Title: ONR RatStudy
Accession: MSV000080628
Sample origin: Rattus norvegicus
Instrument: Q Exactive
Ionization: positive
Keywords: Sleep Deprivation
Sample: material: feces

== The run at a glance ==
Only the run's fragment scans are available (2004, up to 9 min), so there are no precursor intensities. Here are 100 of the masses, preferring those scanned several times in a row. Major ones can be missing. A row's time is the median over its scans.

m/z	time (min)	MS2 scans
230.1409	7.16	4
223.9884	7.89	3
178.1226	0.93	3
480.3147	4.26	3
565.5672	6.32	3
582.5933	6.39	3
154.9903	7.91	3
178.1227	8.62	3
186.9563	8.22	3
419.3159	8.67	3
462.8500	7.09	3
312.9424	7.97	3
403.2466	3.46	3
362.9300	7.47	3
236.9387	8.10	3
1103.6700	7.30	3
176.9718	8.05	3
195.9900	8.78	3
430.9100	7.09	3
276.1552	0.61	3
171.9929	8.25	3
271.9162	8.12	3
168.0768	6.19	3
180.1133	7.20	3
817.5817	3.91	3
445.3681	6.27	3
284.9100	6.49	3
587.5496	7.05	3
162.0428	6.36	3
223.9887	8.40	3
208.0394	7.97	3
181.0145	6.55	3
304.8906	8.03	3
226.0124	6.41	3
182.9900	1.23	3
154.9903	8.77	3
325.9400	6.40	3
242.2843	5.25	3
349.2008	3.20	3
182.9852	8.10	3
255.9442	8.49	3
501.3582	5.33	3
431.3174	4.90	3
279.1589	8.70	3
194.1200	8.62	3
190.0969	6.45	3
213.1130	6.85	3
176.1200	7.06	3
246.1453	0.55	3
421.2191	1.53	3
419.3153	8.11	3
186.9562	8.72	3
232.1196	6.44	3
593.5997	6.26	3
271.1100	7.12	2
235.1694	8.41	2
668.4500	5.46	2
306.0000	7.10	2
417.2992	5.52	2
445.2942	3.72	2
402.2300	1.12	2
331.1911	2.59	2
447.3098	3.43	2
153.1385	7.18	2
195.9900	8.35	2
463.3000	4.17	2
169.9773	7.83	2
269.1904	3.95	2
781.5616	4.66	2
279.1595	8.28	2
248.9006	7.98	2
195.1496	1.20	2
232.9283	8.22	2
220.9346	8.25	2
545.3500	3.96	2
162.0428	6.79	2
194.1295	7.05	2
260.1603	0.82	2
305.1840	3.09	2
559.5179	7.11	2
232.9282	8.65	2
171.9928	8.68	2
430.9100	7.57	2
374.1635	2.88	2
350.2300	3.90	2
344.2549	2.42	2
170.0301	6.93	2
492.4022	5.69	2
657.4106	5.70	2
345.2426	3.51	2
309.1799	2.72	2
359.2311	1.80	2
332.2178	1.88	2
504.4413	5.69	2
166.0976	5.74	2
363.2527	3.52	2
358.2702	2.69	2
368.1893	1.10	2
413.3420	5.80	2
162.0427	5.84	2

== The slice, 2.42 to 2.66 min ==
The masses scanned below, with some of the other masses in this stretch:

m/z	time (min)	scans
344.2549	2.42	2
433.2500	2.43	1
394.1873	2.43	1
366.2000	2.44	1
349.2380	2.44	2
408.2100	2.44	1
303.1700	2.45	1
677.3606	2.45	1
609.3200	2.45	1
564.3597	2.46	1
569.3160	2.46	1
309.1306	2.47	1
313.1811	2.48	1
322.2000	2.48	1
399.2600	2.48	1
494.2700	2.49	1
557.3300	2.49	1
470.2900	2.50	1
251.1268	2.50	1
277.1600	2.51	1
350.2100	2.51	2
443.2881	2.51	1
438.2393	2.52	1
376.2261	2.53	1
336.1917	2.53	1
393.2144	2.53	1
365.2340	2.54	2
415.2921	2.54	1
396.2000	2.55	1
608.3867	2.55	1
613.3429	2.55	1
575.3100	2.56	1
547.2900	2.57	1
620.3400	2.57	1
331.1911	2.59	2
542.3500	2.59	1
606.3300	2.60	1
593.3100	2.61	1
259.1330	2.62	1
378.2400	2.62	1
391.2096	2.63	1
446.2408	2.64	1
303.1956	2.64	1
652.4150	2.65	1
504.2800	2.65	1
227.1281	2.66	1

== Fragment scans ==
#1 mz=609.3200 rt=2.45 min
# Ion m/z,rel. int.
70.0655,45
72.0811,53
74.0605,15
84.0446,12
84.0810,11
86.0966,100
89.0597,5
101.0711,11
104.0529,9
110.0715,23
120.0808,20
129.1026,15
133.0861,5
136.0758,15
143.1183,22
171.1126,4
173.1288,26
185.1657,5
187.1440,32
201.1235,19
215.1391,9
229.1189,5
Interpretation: Small ions: 120.0808 C8H10N+, 101.0711 C4H9N2O+, 89.0597 C4H9O2+, 86.0966 C5H12N+, 84.0810 C5H10N+, 84.0446 C4H6NO+, 74.0605 C3H8NO+, 72.0811 C4H10N+, 70.0655 C4H8N+. Commonly read as 120.0808 (phenylalanine immonium), 86.0966 (leucine or isoleucine immonium), 70.0655 (proline immonium), though other structures fit.

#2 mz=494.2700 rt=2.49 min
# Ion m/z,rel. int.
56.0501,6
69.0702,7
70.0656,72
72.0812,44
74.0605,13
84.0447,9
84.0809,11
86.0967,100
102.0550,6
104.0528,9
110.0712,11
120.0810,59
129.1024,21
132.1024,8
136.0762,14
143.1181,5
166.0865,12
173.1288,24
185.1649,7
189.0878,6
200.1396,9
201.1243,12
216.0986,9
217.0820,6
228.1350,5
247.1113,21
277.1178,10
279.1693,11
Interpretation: Tentative formulas, best first: C21H40N3O10+ 0.16. Small ions: 136.0762 C8H10NO+, 132.1024 C6H14NO2+, 120.0810 C8H10N+, 102.0550 C4H8NO2+, 86.0967 C5H12N+, 84.0809 C5H10N+, 84.0447 C4H6NO+, 74.0605 C3H8NO+, 72.0812 C4H10N+, 70.0656 C4H8N+, 69.0702 C5H9+, 56.0501 C3H6N+. Commonly read as 120.0810 (phenylalanine immonium), 86.0967 (leucine or isoleucine immonium), 70.0656 (proline immonium), though other structures fit.

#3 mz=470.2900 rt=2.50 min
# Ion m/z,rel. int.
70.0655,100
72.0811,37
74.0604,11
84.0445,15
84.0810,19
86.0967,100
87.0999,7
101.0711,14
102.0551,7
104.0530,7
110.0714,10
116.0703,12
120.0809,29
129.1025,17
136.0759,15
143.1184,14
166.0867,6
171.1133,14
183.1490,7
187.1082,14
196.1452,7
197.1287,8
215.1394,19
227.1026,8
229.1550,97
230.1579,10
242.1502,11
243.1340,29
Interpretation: Small ions: 143.1184 C7H15N2O+, 120.0809 C8H10N+, 116.0703 C5H10NO2+, 102.0551 C4H8NO2+, 101.0711 C4H9N2O+, 86.0967 C5H12N+, 84.0810 C5H10N+, 84.0445 C4H6NO+, 74.0604 C3H8NO+, 72.0811 C4H10N+, 70.0655 C4H8N+. Commonly read as 120.0809 (phenylalanine immonium), 86.0967 (leucine or isoleucine immonium), 84.0810 (lysine or pipecolate immonium), though other structures fit.

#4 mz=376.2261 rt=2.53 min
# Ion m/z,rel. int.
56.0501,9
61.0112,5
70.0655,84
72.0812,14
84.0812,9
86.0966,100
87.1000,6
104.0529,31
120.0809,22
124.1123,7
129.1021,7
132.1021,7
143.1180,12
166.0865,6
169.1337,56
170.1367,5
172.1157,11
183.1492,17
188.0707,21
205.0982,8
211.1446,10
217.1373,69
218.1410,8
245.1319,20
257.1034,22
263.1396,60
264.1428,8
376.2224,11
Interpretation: Ion C20H30N3O4+, likely [M+H]+ of C20H29N3O4; structure open.
Assigned peaks:
m/z 56.0501 C3H6N+
m/z 70.0655 C4H8N+
m/z 72.0812 C4H10N+
m/z 84.0812 C5H10N+
m/z 86.0966 C5H12N+
m/z 120.0809 C8H10N+
m/z 124.1123 C8H14N+
m/z 129.1021 C6H13N2O+
m/z 132.1021 C6H14NO2+
m/z 143.1180 C7H15N2O+
m/z 166.0865 C9H12NO2+
m/z 169.1337 C9H17N2O+
m/z 183.1492 C10H19N2O+ (C10H11NO3 lost)
m/z 188.0707 C11H10NO2+ (C9H20N2O2 lost)
m/z 205.0982 C11H13N2O2+ (C9H17NO2 lost)
m/z 211.1446 C11H19N2O2+ (C9H11NO2 lost)
m/z 245.1319 C19H17+
m/z 257.1034 C15H15NO3+•
m/z 263.1396 C14H19N2O3+ (C6H11NO lost)
m/z 376.2224 precursor

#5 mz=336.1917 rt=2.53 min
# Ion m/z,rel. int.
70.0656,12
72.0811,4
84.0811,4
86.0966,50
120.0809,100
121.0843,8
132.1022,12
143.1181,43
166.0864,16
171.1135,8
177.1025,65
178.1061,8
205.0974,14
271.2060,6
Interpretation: [M+H]+ of C17H25N3O4; a weak lead is Gly-Leu-Phe, CC(C)CC(NC(=O)CN)C(=O)NC(Cc1ccccc1)C(=O)O or something close to it.
Assigned peaks:
m/z 70.0656 C4H8N+
m/z 72.0811 C4H10N+
m/z 84.0811 C5H10N+
m/z 86.0966 C5H12N+
m/z 120.0809 C8H10N+
m/z 132.1022 C6H14NO2+
m/z 143.1181 C7H15N2O+ (C10H11NO3 lost)
m/z 166.0864 C9H12NO2+ (C8H14N2O2 lost)
m/z 171.1135 C8H15N2O2+ (C9H11NO2 lost)
m/z 177.1025 C10H13N2O+ (C7H13NO3 lost)
m/z 205.0974 C11H13N2O2+ (C6H13NO2 lost)
Chance of each structure for C17H25N3O4 [M+H]+:
Gly-Leu-Phe, CC(C)CC(NC(=O)CN)C(=O)NC(Cc1ccccc1)C(=O)O: 29%
Gly-Phe-Leu, CC(C)CC(NC(=O)C(Cc1ccccc1)NC(=O)CN)C(=O)O: 5%
Gly-Phe-Ile, CCC(C)C(NC(=O)C(Cc1ccccc1)NC(=O)CN)C(=O)O: 5%
Gly-Ile-Phe, CCC(C)C(NC(=O)CN)C(=O)NC(Cc1ccccc1)C(=O)O: 5%
something else: 56%

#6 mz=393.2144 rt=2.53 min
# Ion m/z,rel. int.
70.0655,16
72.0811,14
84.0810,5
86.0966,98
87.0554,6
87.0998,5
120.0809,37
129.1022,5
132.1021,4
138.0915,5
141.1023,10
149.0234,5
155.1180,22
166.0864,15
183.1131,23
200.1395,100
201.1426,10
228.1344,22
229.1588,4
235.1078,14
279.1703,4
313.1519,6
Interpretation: [M+H]+ of C19H28N4O5; a weak lead is Asn-Ile-Phe, CCC(C)C(NC(=O)C(N)CC(N)=O)C(=O)NC(Cc1ccccc1)C(=O)O or something close to it. Class: Polypeptides.
Assigned peaks:
m/z 70.0655 C4H8N+
m/z 72.0811 C4H10N+
m/z 84.0810 C5H10N+
m/z 86.0966 C5H12N+
m/z 87.0554 C3H7N2O+
m/z 120.0809 C8H10N+
m/z 129.1022 C6H13N2O+
m/z 132.1021 C6H14NO2+
m/z 138.0915 C8H12NO+
m/z 141.1023 C7H13N2O+
m/z 149.0234 C8H5O3+
m/z 155.1180 C8H15N2O+
m/z 166.0864 C9H12NO2+
m/z 183.1131 C9H15N2O2+
m/z 200.1395 C9H18N3O2+ (C10H11NO3 lost)
m/z 228.1344 C10H18N3O3+ (C9H11NO2 lost)
m/z 229.1588 C16H21O+ (C3H8N4O4 lost)
m/z 235.1078 C12H15N2O3+ (C7H14N2O2 lost)
m/z 279.1703 C15H23N2O3+ (C4H6N2O2 lost)
m/z 313.1519 C13H21N4O5+ (C6H8 lost)
Chance of each structure for C19H28N4O5 [M+H]+:
Asn-Ile-Phe, CCC(C)C(NC(=O)C(N)CC(N)=O)C(=O)NC(Cc1ccccc1)C(=O)O: 9%
Asn-Leu-Phe, CC(C)CC(NC(=O)C(N)CC(N)=O)C(=O)NC(Cc1ccccc1)C(=O)O: 8%
something else: 83%

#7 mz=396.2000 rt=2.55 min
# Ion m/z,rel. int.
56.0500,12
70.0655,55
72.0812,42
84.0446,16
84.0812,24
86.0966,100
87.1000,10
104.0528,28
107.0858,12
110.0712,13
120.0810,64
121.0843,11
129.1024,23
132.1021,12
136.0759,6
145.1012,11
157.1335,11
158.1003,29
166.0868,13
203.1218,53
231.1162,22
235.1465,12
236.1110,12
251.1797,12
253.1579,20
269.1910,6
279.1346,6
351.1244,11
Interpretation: Ion formula probably C18H31NNaO7+. This ion alone may not settle the call.
Assigned peaks:
m/z 56.0500 C3H6N+
m/z 70.0655 C4H8N+
m/z 72.0812 C4H10N+
m/z 84.0446 C4H6NO+
m/z 84.0812 C5H10N+
m/z 86.0966 C5H12N+
m/z 107.0858 C8H11+
m/z 120.0810 C8H10N+
m/z 132.1021 C6H14NO2+
m/z 136.0759 C8H10NO+
m/z 145.1012 C11H13+
m/z 166.0868 C9H12NO2+

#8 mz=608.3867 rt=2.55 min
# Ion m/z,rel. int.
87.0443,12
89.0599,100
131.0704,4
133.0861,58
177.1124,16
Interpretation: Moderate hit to HO-PEG13-OH, OCCOCCOCCOCCOCCOCCOCCOCCOCCOCCOCCOCCOCCO; C26H54O14 as [M+NH4]+. The formula is firmer than the structure.
Assigned peaks:
m/z 87.0443 C4H7O2+
m/z 89.0599 C4H9O2+
m/z 133.0861 C6H13O3+
m/z 177.1124 C8H17O4+

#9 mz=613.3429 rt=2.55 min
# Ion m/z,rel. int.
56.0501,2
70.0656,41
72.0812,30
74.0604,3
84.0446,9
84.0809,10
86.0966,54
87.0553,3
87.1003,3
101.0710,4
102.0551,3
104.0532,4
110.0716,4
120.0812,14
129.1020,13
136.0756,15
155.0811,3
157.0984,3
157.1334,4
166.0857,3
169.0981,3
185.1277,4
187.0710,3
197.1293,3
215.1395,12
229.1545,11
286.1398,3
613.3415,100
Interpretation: Comes out with scan 8, and the two masses fit one molecule, C26H54O14, as [M+NH4]+ there and [M+Na]+ here. Going by this scan only: Small ions: 120.0812 C8H10N+, 102.0551 C4H8NO2+, 101.0710 C4H9N2O+, 87.0553 C3H7N2O+, 86.0966 C5H12N+, 84.0809 C5H10N+, 84.0446 C4H6NO+, 74.0604 C3H8NO+, 72.0812 C4H10N+, 70.0656 C4H8N+. Commonly read as 120.0812 (phenylalanine immonium), 86.0966 (leucine or isoleucine immonium), 84.0809 (lysine or pipecolate immonium), though other structures fit.

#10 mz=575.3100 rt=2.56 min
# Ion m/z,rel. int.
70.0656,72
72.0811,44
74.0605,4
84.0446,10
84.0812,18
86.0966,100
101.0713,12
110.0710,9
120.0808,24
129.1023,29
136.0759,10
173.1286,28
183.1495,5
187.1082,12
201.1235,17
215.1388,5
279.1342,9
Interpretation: Small ions: 120.0808 C8H10N+, 110.0710 C5H8N3+, 101.0713 C4H9N2O+, 86.0966 C5H12N+, 84.0812 C5H10N+, 84.0446 C4H6NO+, 72.0811 C4H10N+, 70.0656 C4H8N+. Commonly read as 120.0808 (phenylalanine immonium), 86.0966 (leucine or isoleucine immonium), 84.0812 (lysine or pipecolate immonium), though other structures fit.

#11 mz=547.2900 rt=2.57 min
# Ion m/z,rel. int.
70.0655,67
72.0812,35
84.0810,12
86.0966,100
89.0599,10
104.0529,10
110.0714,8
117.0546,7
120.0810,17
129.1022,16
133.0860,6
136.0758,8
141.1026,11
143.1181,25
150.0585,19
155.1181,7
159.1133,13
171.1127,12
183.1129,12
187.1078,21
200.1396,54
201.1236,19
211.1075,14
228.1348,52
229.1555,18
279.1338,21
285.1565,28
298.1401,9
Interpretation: Small ions: 120.0810 C8H10N+, 117.0546 C5H9O3+, 89.0599 C4H9O2+, 86.0966 C5H12N+, 84.0810 C5H10N+, 72.0812 C4H10N+, 70.0655 C4H8N+. Commonly read as 120.0810 (phenylalanine immonium), 86.0966 (leucine or isoleucine immonium), 70.0655 (proline immonium), though other structures fit.

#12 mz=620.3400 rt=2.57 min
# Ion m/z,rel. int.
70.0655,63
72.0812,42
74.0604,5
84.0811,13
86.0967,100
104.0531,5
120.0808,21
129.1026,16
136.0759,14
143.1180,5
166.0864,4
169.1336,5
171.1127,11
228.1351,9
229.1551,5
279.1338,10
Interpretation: Small ions: 120.0808 C8H10N+, 86.0967 C5H12N+, 84.0811 C5H10N+, 72.0812 C4H10N+, 70.0655 C4H8N+. Commonly read as 120.0808 (phenylalanine immonium), 86.0967 (leucine or isoleucine immonium), 70.0655 (proline immonium), though other structures fit.

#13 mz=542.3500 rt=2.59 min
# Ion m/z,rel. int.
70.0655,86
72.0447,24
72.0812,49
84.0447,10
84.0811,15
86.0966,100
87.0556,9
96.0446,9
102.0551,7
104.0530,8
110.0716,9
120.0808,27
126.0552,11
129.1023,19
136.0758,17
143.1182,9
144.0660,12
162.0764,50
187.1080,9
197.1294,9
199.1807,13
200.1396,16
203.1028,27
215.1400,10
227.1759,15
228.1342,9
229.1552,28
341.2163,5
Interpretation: [M+H]+ of C26H47N5O7; a weak lead is CCC(C)C(NC(=O)C(N)CC(C)C)C(=O)NC(C(=O)NC(C(=O)N1CCCC1C(=O)O)C(C)O)C(C)C or something close to it.
Assigned peaks:
m/z 70.0655 C4H8N+
m/z 72.0447 C3H6NO+
m/z 72.0812 C4H10N+
m/z 84.0447 C4H6NO+
m/z 84.0811 C5H10N+
m/z 86.0966 C5H12N+
m/z 87.0556 C3H7N2O+
m/z 96.0446 C5H6NO+
m/z 102.0551 C4H8NO2+
m/z 110.0716 C5H8N3+
m/z 120.0808 C8H10N+
m/z 126.0552 C6H8NO2+
m/z 129.1023 C6H13N2O+
m/z 136.0758 C8H10NO+
m/z 143.1182 C7H15N2O+
m/z 144.0660 C6H10NO3+
m/z 162.0764 C6H12NO4+
m/z 187.1080 C8H15N2O3+
m/z 197.1294 C10H17N2O2+
m/z 199.1807 C11H23N2O+
m/z 200.1396 C9H18N3O2+
m/z 203.1028 C8H15N2O4+
m/z 215.1400 C10H19N2O3+
m/z 227.1759 C12H23N2O2+
m/z 228.1342 C10H18N3O3+
m/z 229.1552 C11H21N2O3+

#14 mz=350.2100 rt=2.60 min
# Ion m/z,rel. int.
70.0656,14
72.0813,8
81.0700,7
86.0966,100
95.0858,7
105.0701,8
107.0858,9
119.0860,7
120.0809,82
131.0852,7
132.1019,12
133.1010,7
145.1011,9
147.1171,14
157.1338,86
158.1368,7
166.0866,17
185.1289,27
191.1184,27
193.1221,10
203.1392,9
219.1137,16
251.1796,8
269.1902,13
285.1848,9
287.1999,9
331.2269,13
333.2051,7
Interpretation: Ion C18H28N3O4+, likely [M+H]+ of C18H27N3O4; structure open. Class: Polypeptides.
Assigned peaks:
m/z 70.0656 C4H8N+
m/z 72.0813 C4H10N+
m/z 81.0700 C6H9+
m/z 86.0966 C5H12N+
m/z 95.0858 C7H11+
m/z 105.0701 C8H9+
m/z 107.0858 C8H11+
m/z 119.0860 C9H11+
m/z 120.0809 C8H10N+
m/z 131.0852 C10H11+
m/z 132.1019 C6H14NO2+
m/z 133.1010 C10H13+
m/z 145.1011 C11H13+
m/z 147.1171 C11H15+
m/z 157.1338 C8H17N2O+ (C10H11NO3 lost)
m/z 166.0866 C9H12NO2+ (C9H16N2O2 lost)
m/z 185.1289 C9H17N2O2+ (C9H11NO2 lost)
m/z 191.1184 C11H15N2O+ (C7H13NO3 lost)
m/z 193.1221 C12H17O2+ (C6H11N3O2 lost)
m/z 203.1392 C9H19N2O3+ (C9H9NO lost)
m/z 219.1137 C12H15N2O2+ (C6H13NO2 lost)
m/z 269.1902 C17H23N3+•
Chance of each structure for C18H27N3O4 [M+H]+:
Ala-Ile-Phe, CCC(C)C(NC(=O)C(C)N)C(=O)NC(Cc1ccccc1)C(=O)O: 8%
Leu-Ala-Phe, CC(C)CC(N)C(=O)NC(C)C(=O)NC(Cc1ccccc1)C(=O)O: 5%
something else: 87%

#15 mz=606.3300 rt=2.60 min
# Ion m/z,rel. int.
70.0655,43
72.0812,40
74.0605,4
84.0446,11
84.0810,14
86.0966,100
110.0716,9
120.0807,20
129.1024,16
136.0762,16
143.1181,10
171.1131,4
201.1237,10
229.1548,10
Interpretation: Small ions: 136.0762 C8H10NO+, 120.0807 C8H10N+, 86.0966 C5H12N+, 84.0810 C5H10N+, 84.0446 C4H6NO+, 72.0812 C4H10N+, 70.0655 C4H8N+. Commonly read as 136.0762 (tyrosine immonium), 120.0807 (phenylalanine immonium), 86.0966 (leucine or isoleucine immonium), though other structures fit.

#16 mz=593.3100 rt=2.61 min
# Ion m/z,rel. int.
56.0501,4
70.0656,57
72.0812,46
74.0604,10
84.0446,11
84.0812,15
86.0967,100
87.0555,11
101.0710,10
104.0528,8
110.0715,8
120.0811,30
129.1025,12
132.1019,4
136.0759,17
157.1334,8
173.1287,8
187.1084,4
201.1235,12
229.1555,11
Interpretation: Small ions: 120.0811 C8H10N+, 101.0710 C4H9N2O+, 87.0555 C3H7N2O+, 86.0967 C5H12N+, 84.0812 C5H10N+, 84.0446 C4H6NO+, 74.0604 C3H8NO+, 72.0812 C4H10N+, 70.0656 C4H8N+. Commonly read as 120.0811 (phenylalanine immonium), 86.0967 (leucine or isoleucine immonium), 84.0812 (lysine or pipecolate immonium), though other structures fit.

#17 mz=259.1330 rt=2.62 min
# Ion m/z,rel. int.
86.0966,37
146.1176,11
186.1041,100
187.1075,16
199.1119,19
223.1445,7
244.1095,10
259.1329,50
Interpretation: Losses from the precursor: C2H4O2 to 199.1119. Small ions: 86.0966 C5H12N+. Commonly read as 86.0966 (leucine or isoleucine immonium), though other structures fit.

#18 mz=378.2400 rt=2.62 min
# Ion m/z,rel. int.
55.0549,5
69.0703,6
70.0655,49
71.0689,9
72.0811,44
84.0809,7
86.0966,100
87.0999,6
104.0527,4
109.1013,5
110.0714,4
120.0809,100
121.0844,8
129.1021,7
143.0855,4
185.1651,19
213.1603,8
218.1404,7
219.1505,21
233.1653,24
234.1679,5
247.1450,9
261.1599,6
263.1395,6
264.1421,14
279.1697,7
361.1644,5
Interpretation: Ion C20H32N3O4+, likely [M+H]+ of C20H31N3O4; structure open. Class: Polypeptides.
Assigned peaks:
m/z 55.0549 C4H7+
m/z 69.0703 C5H9+
m/z 70.0655 C4H8N+
m/z 72.0811 C4H10N+
m/z 84.0809 C5H10N+
m/z 86.0966 C5H12N+
m/z 109.1013 C8H13+
m/z 110.0714 C5H8N3+
m/z 120.0809 C8H10N+
m/z 129.1021 C6H13N2O+
m/z 143.0855 C11H11+
m/z 185.1651 C10H21N2O+ (C10H11NO3 lost)
m/z 213.1603 C11H21N2O2+ (C9H11NO2 lost)
m/z 219.1505 C13H19N2O+ (C7H13NO3 lost)
m/z 233.1653 C14H21N2O+ (C6H11NO3 lost)
m/z 247.1450 C14H19N2O2+ (C6H13NO2 lost)
m/z 261.1599 C15H21N2O2+ (C5H11NO2 lost)
m/z 263.1395 C14H19N2O3+ (C6H13NO lost)
m/z 279.1697 C15H23N2O3+ (C5H9NO lost)
Chance of each structure for C20H31N3O4 [M+H]+:
Val-Leu-Phe, CC(C)CC(NC(=O)C(N)C(C)C)C(=O)NC(Cc1ccccc1)C(=O)O: 19%
Val-Ile-Phe, CCC(C)C(NC(=O)C(N)C(C)C)C(=O)NC(Cc1ccccc1)C(=O)O: 8%
something else: 73%

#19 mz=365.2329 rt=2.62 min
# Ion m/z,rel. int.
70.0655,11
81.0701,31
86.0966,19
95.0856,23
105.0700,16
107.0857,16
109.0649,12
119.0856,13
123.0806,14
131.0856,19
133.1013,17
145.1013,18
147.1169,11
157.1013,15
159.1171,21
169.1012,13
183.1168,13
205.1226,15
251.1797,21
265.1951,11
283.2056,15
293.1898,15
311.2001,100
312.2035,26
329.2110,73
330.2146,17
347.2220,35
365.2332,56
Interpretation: Losses from the precursor: H2O to 347.2220, 2 H2O to 329.2110, 3 H2O to 311.2001. Small ions: 159.1171 C12H15+, 157.1013 C12H13+, 147.1169 C11H15+, 145.1013 C11H13+, 133.1013 C10H13+, 131.0856 C10H11+, 119.0856 C9H11+, 107.0857 C8H11+, 105.0700 C8H9+, 95.0856 C7H11+, 86.0966 C5H12N+, 81.0701 C6H9+, 70.0655 C4H8N+. Commonly read as 86.0966 (leucine or isoleucine immonium), though other structures fit.

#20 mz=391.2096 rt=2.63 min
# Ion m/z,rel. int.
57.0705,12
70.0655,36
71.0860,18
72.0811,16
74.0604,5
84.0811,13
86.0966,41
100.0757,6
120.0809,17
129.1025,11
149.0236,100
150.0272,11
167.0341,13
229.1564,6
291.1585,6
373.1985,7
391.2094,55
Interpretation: Small ions: 120.0809 C8H10N+, 86.0966 C5H12N+, 84.0811 C5H10N+, 74.0604 C3H8NO+, 72.0811 C4H10N+, 71.0860 C5H11+, 70.0655 C4H8N+, 57.0705 C4H9+. Commonly read as 120.0809 (phenylalanine immonium), 86.0966 (leucine or isoleucine immonium), 70.0655 (proline immonium), though other structures fit.

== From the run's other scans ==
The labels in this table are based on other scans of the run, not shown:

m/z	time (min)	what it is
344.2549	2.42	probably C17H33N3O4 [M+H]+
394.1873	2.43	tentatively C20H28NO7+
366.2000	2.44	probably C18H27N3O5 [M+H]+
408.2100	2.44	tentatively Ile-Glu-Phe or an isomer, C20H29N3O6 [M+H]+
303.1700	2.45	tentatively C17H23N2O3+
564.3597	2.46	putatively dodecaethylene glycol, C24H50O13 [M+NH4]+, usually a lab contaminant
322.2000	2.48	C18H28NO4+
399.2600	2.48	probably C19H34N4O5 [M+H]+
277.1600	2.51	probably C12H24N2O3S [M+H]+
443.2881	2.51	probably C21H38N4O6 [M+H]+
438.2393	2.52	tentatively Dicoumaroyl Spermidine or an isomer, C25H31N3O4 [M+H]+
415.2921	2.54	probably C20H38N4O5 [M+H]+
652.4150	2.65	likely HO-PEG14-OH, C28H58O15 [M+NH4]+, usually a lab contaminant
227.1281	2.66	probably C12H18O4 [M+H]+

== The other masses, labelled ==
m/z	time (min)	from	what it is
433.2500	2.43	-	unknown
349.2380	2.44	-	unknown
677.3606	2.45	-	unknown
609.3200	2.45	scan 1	unknown
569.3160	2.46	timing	probably [M+Na]+ of the molecule that gives 564.3597 (putatively dodecaethylene glycol), usually a lab contaminant
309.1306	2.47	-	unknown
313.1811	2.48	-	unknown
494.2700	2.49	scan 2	unknown
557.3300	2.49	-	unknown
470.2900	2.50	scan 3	unknown
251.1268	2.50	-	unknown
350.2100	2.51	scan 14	probably C18H27N3O4 [M+H]+
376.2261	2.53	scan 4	probably C20H29N3O4 [M+H]+
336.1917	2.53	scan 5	tentatively Gly-Leu-Phe or an isomer, C17H25N3O4 [M+H]+
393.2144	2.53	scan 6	tentatively Asn-Ile-Phe or an isomer, C19H28N4O5 [M+H]+
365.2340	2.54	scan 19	unknown
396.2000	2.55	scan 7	tentatively C18H31NNaO7+
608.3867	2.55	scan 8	tentatively HO-PEG13-OH or an isomer, C26H54O14 [M+NH4]+, usually a lab contaminant
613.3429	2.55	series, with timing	probably [M+Na]+ of the molecule that gives 608.3867 (tentatively HO-PEG13-OH or an isomer), usually a lab contaminant
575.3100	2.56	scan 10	unknown
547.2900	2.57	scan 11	unknown
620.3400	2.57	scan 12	unknown
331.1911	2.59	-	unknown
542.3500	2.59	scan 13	tentatively CCC(C)C(NC(=O)C(N)CC(C)C)C(=O)NC(C(=O)NC(C(=O)N1CCCC1C(=O)O)C(C)O)C(C)C or an isomer, C26H47N5O7 [M+H]+
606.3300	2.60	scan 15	unknown
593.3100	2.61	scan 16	unknown
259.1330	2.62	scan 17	unknown
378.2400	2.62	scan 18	probably C20H31N3O4 [M+H]+
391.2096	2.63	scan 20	unknown
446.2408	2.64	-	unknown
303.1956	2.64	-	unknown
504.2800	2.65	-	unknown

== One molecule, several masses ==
- At 2.46 min, 2 masses probably come from one molecule, putatively dodecaethylene glycol (C24H50O13), usually a lab contaminant: 564.3597 [M+NH4]+ and 569.3160 [M+Na]+.
- At 2.55 min, 2 masses probably come from one molecule, tentatively HO-PEG13-OH or an isomer (C26H54O14), usually a lab contaminant: 608.3867 [M+NH4]+ and 613.3429 [M+Na]+.